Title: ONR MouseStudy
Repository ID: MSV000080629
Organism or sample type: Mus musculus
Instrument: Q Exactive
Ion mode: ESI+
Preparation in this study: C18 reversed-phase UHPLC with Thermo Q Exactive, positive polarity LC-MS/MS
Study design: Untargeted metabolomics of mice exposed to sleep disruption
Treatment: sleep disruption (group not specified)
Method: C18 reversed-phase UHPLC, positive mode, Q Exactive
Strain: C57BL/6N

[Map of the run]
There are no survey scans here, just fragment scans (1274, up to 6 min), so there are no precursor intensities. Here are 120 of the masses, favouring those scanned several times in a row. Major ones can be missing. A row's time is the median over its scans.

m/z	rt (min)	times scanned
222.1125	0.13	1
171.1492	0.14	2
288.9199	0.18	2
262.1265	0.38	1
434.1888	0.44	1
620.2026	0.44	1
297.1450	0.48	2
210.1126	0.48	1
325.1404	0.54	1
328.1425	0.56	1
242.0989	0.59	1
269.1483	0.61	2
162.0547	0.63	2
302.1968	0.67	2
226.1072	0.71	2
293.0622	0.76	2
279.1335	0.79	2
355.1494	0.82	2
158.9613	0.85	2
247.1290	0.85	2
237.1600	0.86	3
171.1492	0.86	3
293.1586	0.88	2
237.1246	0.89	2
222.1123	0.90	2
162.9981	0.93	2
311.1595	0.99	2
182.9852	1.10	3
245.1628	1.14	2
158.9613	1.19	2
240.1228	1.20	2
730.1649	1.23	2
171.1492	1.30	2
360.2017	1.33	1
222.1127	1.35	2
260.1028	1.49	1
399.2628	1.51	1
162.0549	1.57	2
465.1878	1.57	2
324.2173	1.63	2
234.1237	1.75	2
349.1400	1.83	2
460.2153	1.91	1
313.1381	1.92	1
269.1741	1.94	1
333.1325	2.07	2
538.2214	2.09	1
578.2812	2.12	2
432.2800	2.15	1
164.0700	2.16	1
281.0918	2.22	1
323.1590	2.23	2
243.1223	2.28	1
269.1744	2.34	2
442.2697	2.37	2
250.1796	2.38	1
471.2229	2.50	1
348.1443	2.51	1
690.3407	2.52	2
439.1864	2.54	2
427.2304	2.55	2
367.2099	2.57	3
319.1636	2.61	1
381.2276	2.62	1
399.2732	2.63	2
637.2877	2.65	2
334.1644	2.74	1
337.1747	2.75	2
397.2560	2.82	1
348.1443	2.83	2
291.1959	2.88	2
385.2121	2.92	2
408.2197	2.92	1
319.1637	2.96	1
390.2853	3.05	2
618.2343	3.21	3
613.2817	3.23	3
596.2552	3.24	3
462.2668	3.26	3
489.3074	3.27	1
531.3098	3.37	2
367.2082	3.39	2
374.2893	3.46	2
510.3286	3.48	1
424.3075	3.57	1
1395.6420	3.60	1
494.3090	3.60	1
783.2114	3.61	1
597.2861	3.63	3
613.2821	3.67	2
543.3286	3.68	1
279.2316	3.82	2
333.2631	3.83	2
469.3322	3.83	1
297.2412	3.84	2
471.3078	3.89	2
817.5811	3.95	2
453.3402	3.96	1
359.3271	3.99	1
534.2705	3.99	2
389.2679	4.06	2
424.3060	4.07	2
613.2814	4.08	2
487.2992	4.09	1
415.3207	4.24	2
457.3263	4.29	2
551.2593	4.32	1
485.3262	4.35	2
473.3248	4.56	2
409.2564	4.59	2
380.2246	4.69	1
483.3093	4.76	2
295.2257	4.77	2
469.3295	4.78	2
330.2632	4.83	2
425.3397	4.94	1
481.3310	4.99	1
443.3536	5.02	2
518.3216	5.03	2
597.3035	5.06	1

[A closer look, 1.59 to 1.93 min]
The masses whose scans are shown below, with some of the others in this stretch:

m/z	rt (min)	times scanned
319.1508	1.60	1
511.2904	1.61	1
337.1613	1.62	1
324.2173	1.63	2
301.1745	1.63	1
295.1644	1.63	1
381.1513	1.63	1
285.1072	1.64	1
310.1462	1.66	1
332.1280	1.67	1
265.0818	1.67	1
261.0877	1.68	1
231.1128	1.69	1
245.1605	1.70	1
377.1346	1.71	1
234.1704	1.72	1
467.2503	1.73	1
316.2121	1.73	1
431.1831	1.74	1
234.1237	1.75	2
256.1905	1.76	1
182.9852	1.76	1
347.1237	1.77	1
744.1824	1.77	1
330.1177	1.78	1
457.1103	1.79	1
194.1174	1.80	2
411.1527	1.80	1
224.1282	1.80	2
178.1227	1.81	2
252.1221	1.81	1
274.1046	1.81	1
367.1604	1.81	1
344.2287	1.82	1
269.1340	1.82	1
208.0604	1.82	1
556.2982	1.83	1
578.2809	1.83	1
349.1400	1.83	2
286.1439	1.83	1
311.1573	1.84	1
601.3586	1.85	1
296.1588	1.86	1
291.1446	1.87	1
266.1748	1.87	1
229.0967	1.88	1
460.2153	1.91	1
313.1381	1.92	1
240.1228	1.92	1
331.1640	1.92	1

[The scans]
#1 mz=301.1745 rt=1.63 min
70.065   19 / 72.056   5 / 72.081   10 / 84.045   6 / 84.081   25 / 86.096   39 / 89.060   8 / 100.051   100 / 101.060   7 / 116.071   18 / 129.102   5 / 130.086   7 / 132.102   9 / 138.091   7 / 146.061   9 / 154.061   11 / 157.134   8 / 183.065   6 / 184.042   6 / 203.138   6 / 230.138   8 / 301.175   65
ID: Ion C14H25N2O5+, likely [M+H]+ of C14H24N2O5; structure open. (p = 0.93). Likely class: Carboxylic acids and derivatives.
Assigned peaks:
- m/z 70.065 C4H8N+
- m/z 72.081 C4H10N+
- m/z 84.045 C4H6NO+
- m/z 84.081 C5H10N+
- m/z 86.096 C5H12N+
- m/z 89.060 C4H9O2+
- m/z 101.060 C5H9O2+
- m/z 116.071 C5H10NO2+ (loss of C9H15NO3)
- m/z 129.102 C6H13N2O+ (loss of C8H12O4)
- m/z 130.086 C6H12NO2+ (loss of C8H13NO3)
- m/z 132.102 C6H14NO2+ (loss of C8H11NO3)
- m/z 138.091 C8H12NO+ (loss of C6H13NO4)
- m/z 146.061 C9H8NO+
- m/z 157.134 C8H17N2O+ (loss of C6H8O4)
- m/z 183.065 C9H11O4+ (loss of C5H14N2O)
- m/z 203.138 C9H19N2O3+ (loss of C5H6O2)
- m/z 230.138 C11H20NO4+ (loss of C3H5NO)
- m/z 301.175 C14H25N2O5+ precursor

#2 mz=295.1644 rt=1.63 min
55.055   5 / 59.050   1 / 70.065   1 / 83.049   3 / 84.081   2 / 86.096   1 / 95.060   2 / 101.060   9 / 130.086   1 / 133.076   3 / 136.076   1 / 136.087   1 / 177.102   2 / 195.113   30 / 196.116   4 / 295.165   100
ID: Composition C15H23N2O4+; not identified further. (p = 1.00).
Assigned peaks:
- m/z 55.055 C4H7+
- m/z 70.065 C4H8N+
- m/z 83.049 C5H7O+
- m/z 84.081 C5H10N+
- m/z 86.096 C5H12N+
- m/z 95.060 C5H7N2+
- m/z 101.060 C5H9O2+ (loss of C10H14N2O2)
- m/z 133.076 C8H9N2+ (loss of C7H14O4)
- m/z 136.076 C8H10NO+ (loss of C7H13NO3)
- m/z 177.102 C10H13N2O+ (loss of C5H10O3)
- m/z 195.113 C10H15N2O2+ (loss of C5H8O2)
- m/z 295.165 C15H23N2O4+ precursor

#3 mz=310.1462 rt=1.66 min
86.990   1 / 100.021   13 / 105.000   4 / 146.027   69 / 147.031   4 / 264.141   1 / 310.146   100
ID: Level 4: C16H23NO3S | [M+H]+.
Assigned peaks:
- m/z 100.021 C4H6NS+
- m/z 105.000 C3H5O2S+
- m/z 146.027 C5H8NO2S+ (loss of C11H16O)
- m/z 310.146 C16H24NO3S+ precursor

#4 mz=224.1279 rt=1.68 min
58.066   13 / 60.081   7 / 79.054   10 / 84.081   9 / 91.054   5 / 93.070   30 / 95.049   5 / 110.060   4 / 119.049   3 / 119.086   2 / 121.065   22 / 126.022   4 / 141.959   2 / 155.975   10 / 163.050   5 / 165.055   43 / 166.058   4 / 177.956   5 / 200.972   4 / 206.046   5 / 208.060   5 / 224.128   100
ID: Composition C12H18NO3+; not identified further. (p = 1.00).
Assigned peaks:
- m/z 58.066 C3H8N+ (loss of C9H10O3)
- m/z 60.081 C3H10N+ (loss of C9H8O3)
- m/z 79.054 C6H7+ (loss of C6H11NO3)
- m/z 84.081 C5H10N+ (loss of C7H8O3)
- m/z 91.054 C7H7+ (loss of C5H11NO3)
- m/z 93.070 C7H9+ (loss of C5H9NO3)
- m/z 95.049 C6H7O+ (loss of C6H11NO2)
- m/z 110.060 C6H8NO+ (loss of C6H10O2)
- m/z 119.049 C8H7O+ (loss of C4H11NO2)
- m/z 119.086 C9H11+ (loss of C3H7NO3)
- m/z 121.065 C8H9O+ (loss of C4H9NO2)
- m/z 165.055 C9H9O3+ (loss of C3H9N)
- m/z 224.128 C12H18NO3+ precursor

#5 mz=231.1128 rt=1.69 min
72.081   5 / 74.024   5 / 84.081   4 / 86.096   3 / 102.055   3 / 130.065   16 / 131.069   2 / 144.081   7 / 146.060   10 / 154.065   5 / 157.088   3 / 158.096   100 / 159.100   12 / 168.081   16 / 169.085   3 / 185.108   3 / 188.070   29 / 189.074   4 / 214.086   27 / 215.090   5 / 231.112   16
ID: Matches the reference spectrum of Tetrahydroharman-3-carboxylic acid. Formula C13H14N2O2, ion [M+H]+, structure CC1NC(C(=O)O)Cc2c1[nH]c1ccccc21. Compound class: Alkaloids and derivatives > Harmala alkaloids.
Assigned peaks:
- m/z 74.024 C2H4NO2+ (loss of C11H11N)
- m/z 102.055 C4H8NO2+ (loss of C9H7N)
- m/z 130.065 C9H8N+ indolylmethyl (quinolinium)
- m/z 144.081 C10H10N+ (loss of C3H5NO2)
- m/z 146.060 C9H8NO+ (loss of C4H7NO)
- m/z 154.065 C11H8N+ (loss of C2H7NO2)
- m/z 158.096 C11H12N+ (loss of C2H3NO2)
- m/z 168.081 C12H10N+ (loss of CH5NO2)
- m/z 185.108 C12H13N2+ (loss of CH2O2)
- m/z 188.070 C11H10NO2+ (loss of C2H5N)
- m/z 214.086 C13H12NO2+ (loss of NH3)
- m/z 231.112 C13H15N2O2+ precursor

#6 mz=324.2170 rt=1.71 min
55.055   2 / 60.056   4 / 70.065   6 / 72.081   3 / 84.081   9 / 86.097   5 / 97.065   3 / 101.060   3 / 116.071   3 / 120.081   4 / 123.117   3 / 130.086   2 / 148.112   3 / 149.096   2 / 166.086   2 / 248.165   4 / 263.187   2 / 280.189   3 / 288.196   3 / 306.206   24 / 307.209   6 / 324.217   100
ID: Ion C18H30NO4+, likely [M+H]+ of C18H29NO4; structure open. (p = 0.73).
Assigned peaks:
- m/z 55.055 C4H7+
- m/z 70.065 C4H8N+
- m/z 72.081 C4H10N+
- m/z 84.081 C5H10N+
- m/z 86.097 C5H12N+
- m/z 97.065 C6H9O+
- m/z 101.060 C5H9O2+
- m/z 116.071 C5H10NO2+
- m/z 120.081 C8H10N+
- m/z 123.117 C9H15+
- m/z 130.086 C6H12NO2+ (loss of C12H18O2)
- m/z 148.112 C10H14N+ (loss of C8H16O4)
- m/z 149.096 C10H13O+ (loss of C8H17NO3)
- m/z 166.086 C9H12NO2+ (loss of C9H18O2)
- m/z 248.165 C15H22NO2+ (loss of C3H8O2)
- m/z 280.189 C16H26NO3+ (loss of C2H4O)
- m/z 288.196 C18H26NO2+ (loss of 2 H2O)
- m/z 306.206 C18H28NO3+ (loss of H2O)
- m/z 324.217 C18H30NO4+ precursor

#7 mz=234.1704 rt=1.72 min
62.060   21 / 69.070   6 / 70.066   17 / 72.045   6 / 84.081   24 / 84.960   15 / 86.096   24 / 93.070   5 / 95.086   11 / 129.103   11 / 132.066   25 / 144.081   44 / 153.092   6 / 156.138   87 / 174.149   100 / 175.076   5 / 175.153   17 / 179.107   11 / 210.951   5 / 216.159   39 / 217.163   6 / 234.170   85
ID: Ion C11H24NO4+, likely [M+H]+ of C11H23NO4; structure open. (p = 0.97).
Assigned peaks:
- m/z 62.060 C2H8NO+ (loss of C9H16O3)
- m/z 69.070 C5H9+ (loss of C6H15NO4)
- m/z 70.066 C4H8N+ (loss of C7H16O4)
- m/z 72.045 C3H6NO+ (loss of C8H18O3)
- m/z 84.081 C5H10N+ (loss of C6H14O4)
- m/z 86.096 C5H12N+ (loss of C6H12O4)
- m/z 93.070 C7H9+
- m/z 95.086 C7H11+
- m/z 132.066 C5H10NO3+ (loss of C6H14O)
- m/z 153.092 C9H13O2+
- m/z 156.138 C9H18NO+ (loss of C2H6O3)
- m/z 174.149 C9H20NO2+ (loss of C2H4O2)
- m/z 216.159 C11H22NO3+ (loss of H2O)
- m/z 234.170 C11H24NO4+ precursor
Chance of each structure for C11H23NO4 [M+H]+:
- CCCCCC(O)C(CC(=O)O)NCCO (in silico): 0.11
- not listed: 0.89

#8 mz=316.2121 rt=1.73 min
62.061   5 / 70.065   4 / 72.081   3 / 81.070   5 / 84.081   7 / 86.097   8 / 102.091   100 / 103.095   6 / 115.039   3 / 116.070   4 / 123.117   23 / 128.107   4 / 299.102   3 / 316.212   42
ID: Ion C16H30NO5+, likely [M+H]+ of C16H29NO5; structure open. (p = 0.96). Likely class: Fatty Acyls.
Assigned peaks:
- m/z 62.061 C2H8NO+
- m/z 81.070 C6H9+
- m/z 84.081 C5H10N+
- m/z 86.097 C5H12N+
- m/z 102.091 C5H12NO+
- m/z 116.070 C5H10NO2+
- m/z 123.117 C9H15+ (loss of C7H15NO5)
- m/z 316.212 C16H30NO5+ precursor
Chance of each structure for C16H29NO5 [M+H]+:
- COC(=O)CCC(=O)OCCN1C(C)(C)CC(O)CC1(C)C: 0.10
- CC1(C)CC(OC(=O)CCCC(=O)O)CC(C)(C)N1CCO (in silico): 0.04
- COC(=O)CCC(=O)OC1CC(C)(C)N(CCO)C(C)(C)C1 (in silico): 0.04
- not listed: 0.82

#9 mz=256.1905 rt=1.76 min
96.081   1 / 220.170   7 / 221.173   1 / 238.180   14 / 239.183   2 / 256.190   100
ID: Composition C14H26NO3+; not identified further. (p = 1.00).
Assigned peaks:
- m/z 96.081 C6H10N+ (loss of C8H16O3)
- m/z 220.170 C14H22NO+ (loss of 2 H2O)
- m/z 238.180 C14H24NO2+ (loss of H2O)
- m/z 256.190 C14H26NO3+ precursor

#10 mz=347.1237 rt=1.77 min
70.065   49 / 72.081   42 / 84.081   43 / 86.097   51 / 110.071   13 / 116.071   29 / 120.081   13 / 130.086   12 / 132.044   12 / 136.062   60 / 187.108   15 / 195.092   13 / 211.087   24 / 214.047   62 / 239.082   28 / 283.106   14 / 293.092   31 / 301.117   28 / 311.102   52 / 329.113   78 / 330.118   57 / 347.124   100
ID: Ion C17H19N2O6+, likely [M+H]+ of C17H18N2O6; structure open. (p = 0.80).
Assigned peaks:
- m/z 70.065 C4H8N+
- m/z 72.081 C4H10N+
- m/z 84.081 C5H10N+
- m/z 86.097 C5H12N+
- m/z 116.071 C5H10NO2+
- m/z 120.081 C8H10N+
- m/z 130.086 C6H12NO2+
- m/z 132.044 C8H6NO+
- m/z 195.092 C13H11N2+ (loss of C4H8O6)
- m/z 211.087 C13H11N2O+ (loss of C4H8O5)
- m/z 239.082 C14H11N2O2+ (loss of C3H8O4)
- m/z 283.106 C16H15N2O3+ (loss of CH2O2 + H2O)
- m/z 293.092 C17H13N2O3+ (loss of 3 H2O)
- m/z 301.117 C16H17N2O4+ (loss of CH2O2)
- m/z 311.102 C17H15N2O4+ (loss of 2 H2O)
- m/z 329.113 C17H17N2O5+ (loss of H2O)
- m/z 347.124 C17H19N2O6+ precursor

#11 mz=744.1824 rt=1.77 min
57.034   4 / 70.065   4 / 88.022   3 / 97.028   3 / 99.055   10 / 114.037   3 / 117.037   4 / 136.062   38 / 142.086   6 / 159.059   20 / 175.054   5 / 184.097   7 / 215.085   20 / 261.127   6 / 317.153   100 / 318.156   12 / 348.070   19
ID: Composition C24H40N7O14P2S+; not identified further. (p = 0.99). Likely class: Fatty Acyls.
Assigned peaks:
- m/z 99.055 C4H7N2O+
- m/z 117.037 C5H9OS+
- m/z 136.062 C5H6N5+
- m/z 159.059 C6H11N2OS+

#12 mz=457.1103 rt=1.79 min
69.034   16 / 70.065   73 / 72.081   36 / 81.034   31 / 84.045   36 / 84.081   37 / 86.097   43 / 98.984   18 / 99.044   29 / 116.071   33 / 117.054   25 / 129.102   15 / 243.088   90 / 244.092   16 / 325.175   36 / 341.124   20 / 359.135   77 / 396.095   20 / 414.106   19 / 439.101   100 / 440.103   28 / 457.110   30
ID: Tentative: flavin mononucleotide (C17H21N4O9P, [M+H]+), Cc1cc2nc3c(=O)[nH]c(=O)nc-3n(CC(O)C(O)C(O)COP(=O)(O)O)c2cc1C, or a close isomer. Compound class: Nucleosides, nucleotides, and analogues > Flavin nucleotides.
Assigned peaks:
- m/z 69.034 C4H5O+
- m/z 70.065 C4H8N+
- m/z 72.081 C4H10N+
- m/z 81.034 C5H5O+
- m/z 84.081 C5H10N+
- m/z 99.044 C5H7O2+
- m/z 116.071 C5H10NO2+
- m/z 117.054 C5H9O3+
- m/z 359.135 C17H19N4O5+ (loss of H3PO4)
- m/z 396.095 C16H19N3O7P+ (loss of CH3NO2)
- m/z 414.106 C16H21N3O8P+ (loss of HNCO)
- m/z 439.101 C17H20N4O8P+ (loss of H2O)
- m/z 457.110 C17H22N4O9P+ precursor

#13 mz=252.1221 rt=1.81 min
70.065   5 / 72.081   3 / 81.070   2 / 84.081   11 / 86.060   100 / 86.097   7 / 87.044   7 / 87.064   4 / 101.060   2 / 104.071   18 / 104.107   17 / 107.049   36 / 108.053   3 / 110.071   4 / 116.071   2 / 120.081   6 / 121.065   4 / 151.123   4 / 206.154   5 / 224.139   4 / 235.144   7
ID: Ion C13H18NO4+, likely [M+H]+ of C13H17NO4; structure open. (p = 0.96). Likely class: Carboxylic acids and derivatives.
Assigned peaks:
- m/z 70.065 C4H8N+ (loss of C9H10O4)
- m/z 84.081 C5H10N+ (loss of C8H8O4)
- m/z 86.060 C4H8NO+ (loss of C9H10O3)
- m/z 86.097 C5H12N+ (loss of C8H6O4)
- m/z 87.044 C4H7O2+ (loss of C9H11NO2)
- m/z 104.071 C4H10NO2+ (loss of C9H8O2)
- m/z 104.107 C5H14NO+ (loss of C8H4O3)
- m/z 107.049 C7H7O+ (loss of C6H11NO3)
- m/z 120.081 C8H10N+ (loss of C5H8O4)
- m/z 121.065 C8H9O+ (loss of C5H9NO3)
Chance of each structure for C13H17NO4 [M+H]+:
- O=C(O)CCCNC(=O)CCc1ccc(O)cc1 (in silico): 0.17
- not listed: 0.83

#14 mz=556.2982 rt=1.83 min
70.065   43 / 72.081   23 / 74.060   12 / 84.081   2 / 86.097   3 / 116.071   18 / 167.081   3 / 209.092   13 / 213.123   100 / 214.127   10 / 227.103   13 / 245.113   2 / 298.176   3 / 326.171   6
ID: Ion C25H42N5O9+, likely [M+H]+ of C25H41N5O9; structure open. (p = 0.99). Likely class: Polypeptides.
Assigned peaks:
- m/z 70.065 C4H8N+
- m/z 72.081 C4H10N+
- m/z 74.060 C3H8NO+
- m/z 116.071 C5H10NO2+
- m/z 209.092 C10H13N2O3+
- m/z 213.123 C10H17N2O3+
- m/z 227.103 C10H15N2O4+
- m/z 326.171 C15H24N3O5+
Chance of each structure for C25H41N5O9 [M+H]+:
- CC(=O)NC(C(=O)NC(C(=O)NC(C(=O)N1CCCC1C(=O)N1CCCC1C(=O)O)C(C)C)C(C)O)C(C)O (in silico): 0.20
- not listed: 0.80

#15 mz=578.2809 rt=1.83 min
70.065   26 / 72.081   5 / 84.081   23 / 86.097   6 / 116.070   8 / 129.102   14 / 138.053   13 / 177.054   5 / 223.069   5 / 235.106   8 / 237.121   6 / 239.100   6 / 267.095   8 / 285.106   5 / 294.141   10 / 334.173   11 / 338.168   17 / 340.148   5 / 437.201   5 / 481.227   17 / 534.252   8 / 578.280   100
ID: Elutes with scan 14, and together they fit one molecule, C25H41N5O9, as [M+H]+ there and [M+Na]+ here. So this ion is probably C25H41N5NaO9+.
Assigned peaks:
- m/z 70.065 C4H8N+
- m/z 72.081 C4H10N+
- m/z 84.081 C5H10N+
- m/z 86.097 C5H12N+
- m/z 116.070 C5H10NO2+
- m/z 129.102 C6H13N2O+
- m/z 138.053 C5H9NNaO2+
- m/z 177.054 C10H9O3+
- m/z 223.069 C8H12N2NaO4+
- m/z 237.121 C10H18N2NaO3+
- m/z 578.280 C25H41N5NaO9+ precursor

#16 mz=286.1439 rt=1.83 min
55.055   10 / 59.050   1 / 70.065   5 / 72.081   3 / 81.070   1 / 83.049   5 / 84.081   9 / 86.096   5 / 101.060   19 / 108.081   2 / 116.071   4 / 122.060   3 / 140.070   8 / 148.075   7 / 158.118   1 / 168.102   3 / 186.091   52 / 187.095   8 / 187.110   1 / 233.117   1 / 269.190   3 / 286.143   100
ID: Composition C17H20NO3+; not identified further. (p = 1.00).
Assigned peaks:
- m/z 55.055 C4H7+
- m/z 70.065 C4H8N+
- m/z 72.081 C4H10N+
- m/z 83.049 C5H7O+
- m/z 84.081 C5H10N+
- m/z 86.096 C5H12N+
- m/z 101.060 C5H9O2+ (loss of C12H11NO)
- m/z 108.081 C7H10N+ (loss of C10H10O3)
- m/z 116.071 C5H10NO2+ (loss of C12H10O)
- m/z 122.060 C7H8NO+ (loss of C10H12O2)
- m/z 140.070 C7H10NO2+ (loss of C10H10O)
- m/z 148.075 C9H10NO+ (loss of C8H10O2)
- m/z 168.102 C9H14NO2+ (loss of C8H6O)
- m/z 186.091 C12H12NO+ (loss of C5H8O2)
- m/z 286.143 C17H20NO3+ precursor

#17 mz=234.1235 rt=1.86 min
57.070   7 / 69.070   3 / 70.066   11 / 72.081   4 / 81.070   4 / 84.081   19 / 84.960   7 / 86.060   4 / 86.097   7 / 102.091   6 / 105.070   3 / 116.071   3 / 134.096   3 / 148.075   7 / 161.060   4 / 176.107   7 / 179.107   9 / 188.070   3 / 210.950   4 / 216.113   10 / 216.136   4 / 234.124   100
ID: Ion formula probably C12H16N3O2+. (p = 0.77).
Assigned peaks:
- m/z 57.070 C4H9+ (loss of C8H7N3O2)
- m/z 69.070 C5H9+ (loss of C7H7N3O2)
- m/z 70.066 C4H8N+ (loss of C8H8N2O2)
- m/z 72.081 C4H10N+ (loss of C8H6N2O2)
- m/z 81.070 C6H9+ (loss of C6H7N3O2)
- m/z 84.081 C5H10N+ (loss of C7H6N2O2)
- m/z 86.060 C4H8NO+ (loss of C8H8N2O)
- m/z 86.097 C5H12N+ (loss of C7H4N2O2)
- m/z 102.091 C5H12NO+ (loss of C7H4N2O)
- m/z 105.070 C8H9+ (loss of C4H7N3O2)
- m/z 116.071 C5H10NO2+ (loss of C7H6N2)
- m/z 134.096 C9H12N+ (loss of C3H4N2O2)
- m/z 148.075 C9H10NO+ (loss of C3H6N2O)
- m/z 161.060 C10H9O2+ (loss of C2H7N3)
- m/z 176.107 C11H14NO+ (loss of CH2N2O)
- m/z 179.107 C11H15O2+ (loss of CHN3)
- m/z 188.070 C11H10NO2+ (loss of CH6N2)
- m/z 216.113 C12H14N3O+ (loss of H2O)
- m/z 234.124 C12H16N3O2+ precursor

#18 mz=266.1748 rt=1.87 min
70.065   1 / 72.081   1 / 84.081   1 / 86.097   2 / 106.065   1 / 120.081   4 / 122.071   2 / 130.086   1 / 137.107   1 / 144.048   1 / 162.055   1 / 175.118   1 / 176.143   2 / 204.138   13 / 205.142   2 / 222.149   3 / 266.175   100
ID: Composition C15H24NO3+; not identified further. (p = 0.98).
Assigned peaks:
- m/z 70.065 C4H8N+ (loss of C11H16O3)
- m/z 72.081 C4H10N+ (loss of C11H14O3)
- m/z 84.081 C5H10N+ (loss of C10H14O3)
- m/z 86.097 C5H12N+ (loss of C10H12O3)
- m/z 106.065 C7H8N+ (loss of C8H16O3)
- m/z 120.081 C8H10N+ (loss of C7H14O3)
- m/z 130.086 C6H12NO2+ (loss of C9H12O)
- m/z 176.143 C12H18N+ (loss of C3H6O3)
- m/z 204.138 C13H18NO+ (loss of C2H6O2)
- m/z 222.149 C13H20NO2+ (loss of C2H4O)
- m/z 266.175 C15H24NO3+ precursor

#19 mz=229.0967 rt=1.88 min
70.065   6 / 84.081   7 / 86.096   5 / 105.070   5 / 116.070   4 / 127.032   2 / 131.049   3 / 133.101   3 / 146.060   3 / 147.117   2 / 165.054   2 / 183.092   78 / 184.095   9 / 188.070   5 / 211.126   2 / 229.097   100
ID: Ion formula probably C13H13N2O2+. (p = 0.76).
Assigned peaks:
- m/z 70.065 C4H8N+ (loss of C9H5NO2)
- m/z 105.070 C8H9+ (loss of C5H4N2O2)
- m/z 133.101 C10H13+ (loss of C3N2O2)
- m/z 146.060 C9H8NO+ (loss of C4H5NO)
- m/z 183.092 C12H11N2+ (loss of CH2O2)
- m/z 188.070 C11H10NO2+ (loss of C2H3N)
- m/z 229.097 C13H13N2O2+ precursor
Chance of each structure for C13H12N2O2 [M+H]+:
- CC1=NC(C(=O)O)Cc2c1[nH]c1ccccc21: 0.32
- not listed: 0.68

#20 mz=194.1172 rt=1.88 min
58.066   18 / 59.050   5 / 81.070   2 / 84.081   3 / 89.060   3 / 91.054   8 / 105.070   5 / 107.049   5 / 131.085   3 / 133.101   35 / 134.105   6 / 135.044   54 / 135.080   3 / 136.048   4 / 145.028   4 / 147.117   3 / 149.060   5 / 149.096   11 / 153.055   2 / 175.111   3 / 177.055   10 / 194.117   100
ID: Composition C11H16NO2+; not identified further. (p = 1.00).
Assigned peaks:
- m/z 58.066 C3H8N+ (loss of C8H8O2)
- m/z 59.050 C3H7O+ (loss of C8H9NO)
- m/z 81.070 C6H9+ (loss of C5H7NO2)
- m/z 84.081 C5H10N+ (loss of C6H6O2)
- m/z 91.054 C7H7+ (loss of C4H9NO2)
- m/z 105.070 C8H9+ (loss of C3H7NO2)
- m/z 107.049 C7H7O+ (loss of C4H9NO)
- m/z 131.085 C10H11+ (loss of CH5NO2)
- m/z 133.101 C10H13+ (loss of CH3NO2)
- m/z 135.044 C8H7O2+ (loss of C3H9N)
- m/z 135.080 C9H11O+ (loss of C2H5NO)
- m/z 149.060 C9H9O2+ (loss of C2H7N)
- m/z 149.096 C10H13O+ (loss of CH3NO)
- m/z 194.117 C11H16NO2+ precursor

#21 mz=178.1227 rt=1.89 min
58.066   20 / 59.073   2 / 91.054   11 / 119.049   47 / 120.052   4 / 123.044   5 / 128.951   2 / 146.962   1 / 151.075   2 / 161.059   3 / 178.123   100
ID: Composition C11H16NO+; not identified further. (p = 1.00). Likely class: Benzene and substituted derivatives.
Assigned peaks:
- m/z 58.066 C3H8N+ (loss of C8H8O)
- m/z 91.054 C7H7+ (loss of C4H9NO)
- m/z 119.049 C8H7O+ (loss of C3H9N)
- m/z 178.123 C11H16NO+ precursor
Chance of each structure for C11H16NO [M]+:
- (3-formylphenyl)methyl-trimethylazanium, C[N+](C)(C)Cc1cccc(C=O)c1: 0.34
- (2-formylphenyl)methyl-trimethylazanium, C[N+](C)(C)Cc1ccccc1C=O: 0.27
- trimethyl(phenacyl)azanium, C[N+](C)(C)CC(=O)c1ccccc1: 0.16
- (4-formylphenyl)methyl-trimethylazanium, C[N+](C)(C)Cc1ccc(C=O)cc1: 0.04
- not listed: 0.19

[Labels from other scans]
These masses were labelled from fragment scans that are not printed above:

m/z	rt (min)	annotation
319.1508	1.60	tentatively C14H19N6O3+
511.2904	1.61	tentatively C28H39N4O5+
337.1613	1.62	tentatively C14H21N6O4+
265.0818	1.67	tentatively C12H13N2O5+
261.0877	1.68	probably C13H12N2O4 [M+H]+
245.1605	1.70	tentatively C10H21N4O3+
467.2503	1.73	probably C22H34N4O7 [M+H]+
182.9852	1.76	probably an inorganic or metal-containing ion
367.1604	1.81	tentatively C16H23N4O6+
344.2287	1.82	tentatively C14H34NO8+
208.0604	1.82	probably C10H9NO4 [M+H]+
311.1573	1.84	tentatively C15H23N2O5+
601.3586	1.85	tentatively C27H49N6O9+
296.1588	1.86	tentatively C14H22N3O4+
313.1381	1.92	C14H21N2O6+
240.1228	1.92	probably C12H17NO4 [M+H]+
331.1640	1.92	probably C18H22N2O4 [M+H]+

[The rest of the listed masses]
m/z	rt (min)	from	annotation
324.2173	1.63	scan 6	probably C18H29NO4 [M+H]+
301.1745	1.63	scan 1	probably C14H24N2O5 [M+H]+
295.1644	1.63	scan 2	C15H23N2O4+
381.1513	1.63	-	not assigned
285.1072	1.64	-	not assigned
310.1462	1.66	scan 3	probably C16H23NO3S [M+H]+
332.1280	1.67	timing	probably [M+Na]+ of the molecule that gives 310.1462 (C16H23NO3S)
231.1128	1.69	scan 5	putatively Tetrahydroharman-3-carboxylic acid, C13H14N2O2 [M+H]+
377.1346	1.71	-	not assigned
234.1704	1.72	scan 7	probably C11H23NO4 [M+H]+
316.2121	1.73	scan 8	probably C16H29NO5 [M+H]+
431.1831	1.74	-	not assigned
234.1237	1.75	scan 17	tentatively C12H16N3O2+
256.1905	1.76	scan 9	C14H26NO3+
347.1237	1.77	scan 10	probably C17H18N2O6 [M+H]+
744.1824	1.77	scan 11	C24H40N7O14P2S+
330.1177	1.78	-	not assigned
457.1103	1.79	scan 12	tentatively flavin mononucleotide or an isomer, C17H21N4O9P [M+H]+
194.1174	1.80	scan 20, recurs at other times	C11H16NO2+ (perhaps background, or a peak's tail)
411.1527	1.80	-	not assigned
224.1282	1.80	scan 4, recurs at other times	C12H18NO3+ (perhaps background, or a peak's tail)
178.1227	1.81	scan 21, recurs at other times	C11H16NO+ (perhaps background, or a peak's tail)
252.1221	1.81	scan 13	probably C13H17NO4 [M+H]+
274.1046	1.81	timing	probably [M+Na]+ of the molecule that gives 252.1221 (C13H17NO4)
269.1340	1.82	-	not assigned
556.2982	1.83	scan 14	probably C25H41N5O9 [M+H]+
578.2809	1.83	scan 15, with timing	probably [M+Na]+ of the molecule that gives 556.2982 (C25H41N5O9)
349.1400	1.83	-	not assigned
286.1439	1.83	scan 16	C17H20NO3+
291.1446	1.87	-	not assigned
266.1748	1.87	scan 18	C15H24NO3+
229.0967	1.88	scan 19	tentatively C13H13N2O2+
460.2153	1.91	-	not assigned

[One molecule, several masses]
- At 1.66 min, 2 masses probably come from one molecule, C16H23NO3S: 310.1462 [M+H]+ and 332.1280 [M+Na]+.
- At 1.81 min, 2 masses probably come from one molecule, C13H17NO4: 252.1221 [M+H]+ and 274.1046 [M+Na]+.
- At 1.83 min, 2 masses probably come from one molecule, C25H41N5O9: 556.2982 [M+H]+ and 578.2809 [M+Na]+.